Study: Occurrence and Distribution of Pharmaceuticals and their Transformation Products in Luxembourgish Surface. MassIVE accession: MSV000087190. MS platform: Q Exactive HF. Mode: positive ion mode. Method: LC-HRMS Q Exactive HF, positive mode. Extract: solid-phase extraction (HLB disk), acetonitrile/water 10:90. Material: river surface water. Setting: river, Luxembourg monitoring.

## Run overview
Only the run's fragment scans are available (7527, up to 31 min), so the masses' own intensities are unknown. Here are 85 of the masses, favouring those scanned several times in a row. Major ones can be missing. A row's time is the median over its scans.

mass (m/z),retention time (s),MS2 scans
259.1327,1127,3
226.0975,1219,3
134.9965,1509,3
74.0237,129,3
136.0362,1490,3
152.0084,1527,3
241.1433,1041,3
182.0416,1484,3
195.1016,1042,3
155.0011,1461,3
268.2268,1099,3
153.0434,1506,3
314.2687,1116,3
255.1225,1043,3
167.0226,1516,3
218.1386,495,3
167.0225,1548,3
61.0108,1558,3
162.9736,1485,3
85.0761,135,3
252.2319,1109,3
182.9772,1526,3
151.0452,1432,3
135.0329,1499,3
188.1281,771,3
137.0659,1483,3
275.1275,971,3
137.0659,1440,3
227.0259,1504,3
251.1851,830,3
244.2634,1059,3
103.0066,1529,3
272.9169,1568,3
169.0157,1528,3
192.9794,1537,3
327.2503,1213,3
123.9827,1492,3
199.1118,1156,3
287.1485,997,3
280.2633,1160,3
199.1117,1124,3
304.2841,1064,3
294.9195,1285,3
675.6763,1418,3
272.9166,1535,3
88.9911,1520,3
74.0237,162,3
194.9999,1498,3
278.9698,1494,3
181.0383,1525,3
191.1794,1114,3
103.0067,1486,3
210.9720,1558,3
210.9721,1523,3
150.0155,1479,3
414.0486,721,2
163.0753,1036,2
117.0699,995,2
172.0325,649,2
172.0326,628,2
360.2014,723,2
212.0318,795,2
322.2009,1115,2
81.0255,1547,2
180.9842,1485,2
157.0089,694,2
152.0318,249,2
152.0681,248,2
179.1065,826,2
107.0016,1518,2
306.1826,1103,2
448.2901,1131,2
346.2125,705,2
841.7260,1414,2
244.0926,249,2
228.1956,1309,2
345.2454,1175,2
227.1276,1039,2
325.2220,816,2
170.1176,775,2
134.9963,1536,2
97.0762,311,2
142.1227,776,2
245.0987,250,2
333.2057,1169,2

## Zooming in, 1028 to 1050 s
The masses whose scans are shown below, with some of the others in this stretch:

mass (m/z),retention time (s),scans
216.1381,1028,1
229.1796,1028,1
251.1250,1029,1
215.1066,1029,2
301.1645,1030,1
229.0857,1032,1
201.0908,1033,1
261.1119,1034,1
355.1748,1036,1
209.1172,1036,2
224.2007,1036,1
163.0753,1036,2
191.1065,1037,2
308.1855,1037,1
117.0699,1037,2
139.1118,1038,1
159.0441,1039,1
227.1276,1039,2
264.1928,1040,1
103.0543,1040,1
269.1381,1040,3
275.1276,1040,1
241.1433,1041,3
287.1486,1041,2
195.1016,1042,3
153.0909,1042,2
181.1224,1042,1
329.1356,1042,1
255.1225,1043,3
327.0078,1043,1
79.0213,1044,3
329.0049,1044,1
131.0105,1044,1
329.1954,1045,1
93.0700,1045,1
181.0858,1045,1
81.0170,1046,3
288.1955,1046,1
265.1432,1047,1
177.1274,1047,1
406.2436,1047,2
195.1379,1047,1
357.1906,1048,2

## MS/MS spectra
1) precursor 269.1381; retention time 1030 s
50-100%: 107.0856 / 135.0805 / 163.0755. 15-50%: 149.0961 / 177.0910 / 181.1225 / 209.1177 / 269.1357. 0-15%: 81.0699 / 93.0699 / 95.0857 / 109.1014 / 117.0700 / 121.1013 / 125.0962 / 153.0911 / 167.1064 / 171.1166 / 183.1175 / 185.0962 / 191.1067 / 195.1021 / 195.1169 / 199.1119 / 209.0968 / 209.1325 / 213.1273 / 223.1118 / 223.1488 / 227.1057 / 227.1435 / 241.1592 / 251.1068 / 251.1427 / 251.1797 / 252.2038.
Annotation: Tentative composition C14H21O5+. This scan alone may not settle the call. Confidence 0.74.
Peak assignments:
- 81.0699 C6H9+
- 93.0699 C7H9+
- 95.0857 C7H11+
- 107.0856 C8H11+
- 109.1014 C8H13+
- 117.0700 C9H9+
- 121.1013 C9H13+
- 125.0962 C8H13O+
- 135.0805 C9H11O+
- 149.0961 C10H13O+
- 153.0911 C9H13O2+
- 163.0755 C10H11O2+
- 167.1064 C10H15O2+
- 171.1166 C13H15+
- 177.0910 C11H13O2+
- 181.1225 C11H17O2+
- 185.0962 C13H13O+
- 191.1067 C12H15O2+
- 195.1021 C11H15O3+
- 209.1177 C12H17O3+
- 269.1357 C14H21O5+ (precursor)

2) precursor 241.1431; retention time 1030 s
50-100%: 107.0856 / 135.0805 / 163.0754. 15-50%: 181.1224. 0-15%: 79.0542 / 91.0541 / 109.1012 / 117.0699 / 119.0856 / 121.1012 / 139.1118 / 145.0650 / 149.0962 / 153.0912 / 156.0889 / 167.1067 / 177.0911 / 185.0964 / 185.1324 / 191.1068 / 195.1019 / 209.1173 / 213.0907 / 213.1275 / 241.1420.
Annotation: Likely formula C13H20O4 ([M+H]+, ion C13H21O4+). Confidence 0.93.
Peak assignments:
- 107.0856 C8H11+
- 117.0699 C9H9+
- 135.0805 C9H11O+
- 153.0912 C9H13O2+
- 163.0754 C10H11O2+
- 167.1067 C10H15O2+
- 181.1224 C11H17O2+
- 191.1068 C12H15O2+
- 209.1173 C12H17O3+
- 241.1420 C13H21O4+ (precursor)

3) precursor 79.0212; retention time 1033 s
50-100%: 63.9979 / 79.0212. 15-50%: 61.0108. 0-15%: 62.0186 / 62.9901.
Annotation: C2H6OS, seen as [M+H]+; assigned to Dimethyl sulfoxide, C[S+](C)[O-]. Confidence 0.90.
Peak assignments:
- 61.0108 C2H5S+
- 79.0212 C2H7OS+ (precursor)
Candidates for C2H6OS [M+H]+, with the chance of each:
- Dimethyl sulfoxide, C[S+](C)[O-] (90%)
- other (10%)

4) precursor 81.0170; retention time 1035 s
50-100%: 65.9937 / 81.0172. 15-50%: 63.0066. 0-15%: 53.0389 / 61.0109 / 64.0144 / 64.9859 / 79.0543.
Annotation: Mass differences fit H2O to 63.0066. No confident formula. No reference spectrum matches.

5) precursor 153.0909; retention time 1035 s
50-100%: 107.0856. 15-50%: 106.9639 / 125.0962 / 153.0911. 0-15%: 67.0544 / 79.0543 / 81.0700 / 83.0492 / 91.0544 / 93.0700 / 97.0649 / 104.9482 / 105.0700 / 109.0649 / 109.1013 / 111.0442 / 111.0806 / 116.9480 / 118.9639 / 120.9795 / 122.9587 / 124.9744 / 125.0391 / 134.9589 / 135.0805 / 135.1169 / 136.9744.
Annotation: Ion formula C9H13O2+; adduct and structure open. This scan alone may not settle the call. Confidence 0.91.
Peak assignments:
- 67.0544 C5H7+
- 79.0543 C6H7+
- 81.0700 C6H9+
- 93.0700 C7H9+
- 107.0856 C8H11+
- 109.1013 C8H13+
- 125.0962 C8H13O+
- 135.0805 C9H11O+
- 153.0911 C9H13O2+ (precursor)

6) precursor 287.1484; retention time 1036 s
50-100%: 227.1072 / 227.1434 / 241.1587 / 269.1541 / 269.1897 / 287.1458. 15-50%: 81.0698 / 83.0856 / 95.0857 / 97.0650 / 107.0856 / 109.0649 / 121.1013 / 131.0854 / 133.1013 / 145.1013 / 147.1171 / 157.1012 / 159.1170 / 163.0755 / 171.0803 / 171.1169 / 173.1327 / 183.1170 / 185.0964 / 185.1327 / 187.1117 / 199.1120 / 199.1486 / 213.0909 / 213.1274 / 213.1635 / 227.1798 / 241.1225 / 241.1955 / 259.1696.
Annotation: Tentative composition C14H23O6+. This ion alone may not settle the call.

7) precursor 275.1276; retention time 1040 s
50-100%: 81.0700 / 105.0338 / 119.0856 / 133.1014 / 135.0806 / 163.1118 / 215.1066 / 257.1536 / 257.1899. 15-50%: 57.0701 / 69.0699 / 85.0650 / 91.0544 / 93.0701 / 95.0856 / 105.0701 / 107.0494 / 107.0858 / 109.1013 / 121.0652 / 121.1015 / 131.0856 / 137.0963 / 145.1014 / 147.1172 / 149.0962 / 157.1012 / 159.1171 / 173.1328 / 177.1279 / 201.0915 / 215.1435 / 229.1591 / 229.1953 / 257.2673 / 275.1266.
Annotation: Tentative composition C16H19O4+. This scan alone may not settle the call. Confidence 0.90.
Peak assignments:
- 57.0701 C4H9+
- 69.0699 C5H9+
- 81.0700 C6H9+
- 85.0650 C5H9O+
- 91.0544 C7H7+
- 93.0701 C7H9+
- 95.0856 C7H11+
- 105.0338 C7H5O+
- 105.0701 C8H9+
- 107.0494 C7H7O+
- 107.0858 C8H11+
- 109.1013 C8H13+
- 119.0856 C9H11+
- 121.0652 C8H9O+
- 121.1015 C9H13+
- 131.0856 C10H11+
- 133.1014 C10H13+
- 135.0806 C9H11O+
- 137.0963 C9H13O+
- 145.1014 C11H13+
- 147.1172 C11H15+
- 149.0962 C10H13O+
- 157.1012 C12H13+
- 159.1171 C12H15+
- 163.1118 C11H15O+
- 173.1328 C13H17+
- 177.1279 C12H17O+
- 201.0915 C13H13O2+
- 215.1066 C14H15O2+
- 275.1266 C16H19O4+ (precursor)

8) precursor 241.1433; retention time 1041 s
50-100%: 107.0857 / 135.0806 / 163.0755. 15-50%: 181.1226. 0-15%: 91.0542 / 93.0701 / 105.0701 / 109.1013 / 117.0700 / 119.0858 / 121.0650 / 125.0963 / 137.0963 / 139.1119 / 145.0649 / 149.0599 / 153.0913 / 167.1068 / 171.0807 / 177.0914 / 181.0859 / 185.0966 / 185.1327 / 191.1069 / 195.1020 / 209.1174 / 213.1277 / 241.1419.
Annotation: Likely formula C13H20O4 ([M+H]+, ion C13H21O4+). Confidence 0.93.
Peak assignments:
- 107.0857 C8H11+
- 117.0700 C9H9+
- 135.0806 C9H11O+
- 163.0755 C10H11O2+
- 167.1068 C10H15O2+
- 181.1226 C11H17O2+
- 191.1069 C12H15O2+
- 209.1174 C12H17O3+
- 241.1419 C13H21O4+ (precursor)

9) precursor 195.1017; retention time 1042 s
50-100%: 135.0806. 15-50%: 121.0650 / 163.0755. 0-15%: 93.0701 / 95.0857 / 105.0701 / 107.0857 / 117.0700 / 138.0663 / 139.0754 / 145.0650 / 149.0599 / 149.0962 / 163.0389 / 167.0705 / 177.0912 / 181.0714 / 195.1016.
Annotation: Ion formula C11H15O3+; adduct and structure open. Confidence 1.00.
Peak assignments:
- 93.0701 C7H9+
- 107.0857 C8H11+
- 117.0700 C9H9+
- 121.0650 C8H9O+
- 135.0806 C9H11O+
- 149.0599 C9H9O2+
- 163.0755 C10H11O2+
- 177.0912 C11H13O2+
- 195.1016 C11H15O3+ (precursor)

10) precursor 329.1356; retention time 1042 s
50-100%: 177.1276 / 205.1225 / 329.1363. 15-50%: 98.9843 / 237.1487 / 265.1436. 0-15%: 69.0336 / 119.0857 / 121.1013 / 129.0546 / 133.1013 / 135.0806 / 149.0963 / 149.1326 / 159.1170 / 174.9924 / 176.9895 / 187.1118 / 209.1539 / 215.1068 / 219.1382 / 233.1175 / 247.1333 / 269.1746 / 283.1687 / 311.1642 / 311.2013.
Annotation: Ranked ion formulas (unconfirmed): C17H22NaO5+ 0.10. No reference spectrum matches.

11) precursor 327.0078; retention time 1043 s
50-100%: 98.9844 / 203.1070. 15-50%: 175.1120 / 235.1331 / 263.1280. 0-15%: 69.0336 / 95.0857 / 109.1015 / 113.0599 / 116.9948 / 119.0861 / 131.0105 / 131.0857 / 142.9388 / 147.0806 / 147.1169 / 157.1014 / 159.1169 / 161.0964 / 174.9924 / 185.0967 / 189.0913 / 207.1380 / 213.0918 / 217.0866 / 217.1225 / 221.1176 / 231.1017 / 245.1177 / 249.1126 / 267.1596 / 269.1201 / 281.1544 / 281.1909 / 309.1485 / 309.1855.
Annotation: Likely formula C9H18Cl3O4P ([M+H]+, ion C9H19Cl3O4P+).

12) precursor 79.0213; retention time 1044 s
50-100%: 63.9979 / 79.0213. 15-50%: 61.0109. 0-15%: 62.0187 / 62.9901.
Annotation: C2H6OS, seen as [M+H]+; assigned to Dimethyl sulfoxide, C[S+](C)[O-]. Confidence 0.90.
Peak assignments:
- 61.0109 C2H5S+
- 79.0213 C2H7OS+ (precursor)
Candidates for C2H6OS [M+H]+, with the chance of each:
- Dimethyl sulfoxide, C[S+](C)[O-] (90%)
- other (10%)

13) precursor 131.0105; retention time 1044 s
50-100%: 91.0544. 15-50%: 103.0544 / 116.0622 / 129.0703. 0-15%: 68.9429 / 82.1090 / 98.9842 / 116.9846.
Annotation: Reads as inorganic or metal-containing ion. This scan alone may not settle the call. Confidence 0.78.

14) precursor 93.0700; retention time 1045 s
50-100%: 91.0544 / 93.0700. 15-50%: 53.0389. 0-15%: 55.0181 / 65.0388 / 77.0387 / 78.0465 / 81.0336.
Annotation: Ion formula C7H9+; adduct and structure open.

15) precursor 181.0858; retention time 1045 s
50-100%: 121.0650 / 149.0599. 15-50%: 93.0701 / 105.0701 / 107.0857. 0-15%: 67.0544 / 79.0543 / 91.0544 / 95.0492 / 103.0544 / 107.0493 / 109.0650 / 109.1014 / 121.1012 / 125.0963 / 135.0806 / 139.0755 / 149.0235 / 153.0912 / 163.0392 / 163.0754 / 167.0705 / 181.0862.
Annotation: Ion formula C10H13O3+; adduct and structure open. Confidence 1.00.
Peak assignments:
- 91.0544 C7H7+
- 93.0701 C7H9+
- 105.0701 C8H9+
- 107.0493 C7H7O+
- 107.0857 C8H11+
- 121.0650 C8H9O+
- 135.0806 C9H11O+
- 149.0599 C9H9O2+
- 153.0912 C9H13O2+
- 181.0862 C10H13O3+ (precursor)

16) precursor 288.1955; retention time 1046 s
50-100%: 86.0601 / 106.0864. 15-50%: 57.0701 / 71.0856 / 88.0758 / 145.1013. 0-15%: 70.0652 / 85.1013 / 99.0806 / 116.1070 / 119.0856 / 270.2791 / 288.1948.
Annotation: Tentative composition C18H26NO2+. Confidence 0.51.
Peak assignments:
- 57.0701 C4H9+
- 70.0652 C4H8N+
- 71.0856 C5H11+
- 85.1013 C6H13+
- 86.0601 C4H8NO+
- 88.0758 C4H10NO+
- 99.0806 C6H11O+
- 106.0864 C4H12NO2+
- 116.1070 C6H14NO+
- 119.0856 C9H11+
- 145.1013 C11H13+
- 288.1948 C18H26NO2+ (precursor)

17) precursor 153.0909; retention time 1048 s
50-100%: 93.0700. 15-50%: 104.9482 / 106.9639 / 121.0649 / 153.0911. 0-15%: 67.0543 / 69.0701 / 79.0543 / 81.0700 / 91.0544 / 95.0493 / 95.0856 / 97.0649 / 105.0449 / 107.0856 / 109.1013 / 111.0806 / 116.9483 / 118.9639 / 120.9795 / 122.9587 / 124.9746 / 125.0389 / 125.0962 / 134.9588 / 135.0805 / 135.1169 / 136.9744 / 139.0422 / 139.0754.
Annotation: Ion formula C9H13O2+; adduct and structure open. Confidence 1.00.
Peak assignments:
- 91.0544 C7H7+
- 93.0700 C7H9+
- 95.0493 C6H7O+
- 107.0856 C8H11+
- 121.0649 C8H9O+
- 125.0962 C8H13O+
- 139.0754 C8H11O2+
- 153.0911 C9H13O2+ (precursor)

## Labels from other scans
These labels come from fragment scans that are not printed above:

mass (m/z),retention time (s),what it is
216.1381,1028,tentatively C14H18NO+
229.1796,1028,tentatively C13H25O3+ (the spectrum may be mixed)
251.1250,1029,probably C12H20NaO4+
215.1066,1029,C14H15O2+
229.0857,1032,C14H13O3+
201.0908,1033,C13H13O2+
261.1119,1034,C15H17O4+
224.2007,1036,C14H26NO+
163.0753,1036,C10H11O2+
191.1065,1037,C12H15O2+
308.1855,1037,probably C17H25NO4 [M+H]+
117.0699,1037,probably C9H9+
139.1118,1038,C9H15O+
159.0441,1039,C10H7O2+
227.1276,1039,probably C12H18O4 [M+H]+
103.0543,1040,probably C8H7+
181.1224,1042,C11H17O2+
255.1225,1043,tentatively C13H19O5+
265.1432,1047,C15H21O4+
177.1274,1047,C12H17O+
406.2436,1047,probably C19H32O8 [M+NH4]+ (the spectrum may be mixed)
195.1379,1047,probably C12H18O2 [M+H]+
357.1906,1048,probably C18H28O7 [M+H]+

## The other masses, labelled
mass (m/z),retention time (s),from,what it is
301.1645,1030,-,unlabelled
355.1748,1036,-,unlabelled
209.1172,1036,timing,probably [M+H-H2O]+ of the molecule that gives 227.1276 (C12H18O4)
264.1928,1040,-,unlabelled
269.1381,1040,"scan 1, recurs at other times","tentatively C14H21O5+ (perhaps background, or a peak's tail)"
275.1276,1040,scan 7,tentatively C16H19O4+
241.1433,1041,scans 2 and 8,probably C13H20O4 [M+H]+
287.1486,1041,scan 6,tentatively C14H23O6+
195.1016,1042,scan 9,C11H15O3+
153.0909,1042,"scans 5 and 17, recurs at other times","probably C9H13O2+ (perhaps background, or a peak's tail)"
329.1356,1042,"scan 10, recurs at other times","unlabelled (perhaps background, or a peak's tail)"
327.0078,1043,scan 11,probably C9H18Cl3O4P [M+H]+
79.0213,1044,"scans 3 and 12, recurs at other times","Dimethyl sulfoxide, C2H6OS [M+H]+, usually a lab contaminant (perhaps background, or a peak's tail)"
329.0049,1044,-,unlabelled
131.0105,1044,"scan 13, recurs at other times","probably an inorganic or metal-containing ion (perhaps background, or a peak's tail)"
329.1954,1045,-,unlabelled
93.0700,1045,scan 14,probably C7H9+
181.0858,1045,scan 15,C10H13O3+
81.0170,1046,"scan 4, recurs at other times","unlabelled (perhaps background, or a peak's tail)"
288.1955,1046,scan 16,tentatively C18H26NO2+

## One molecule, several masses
- At 1039 s, 2 masses probably come from one molecule, C12H18O4: 227.1276 [M+H]+ and 209.1172 [M+H-H2O]+.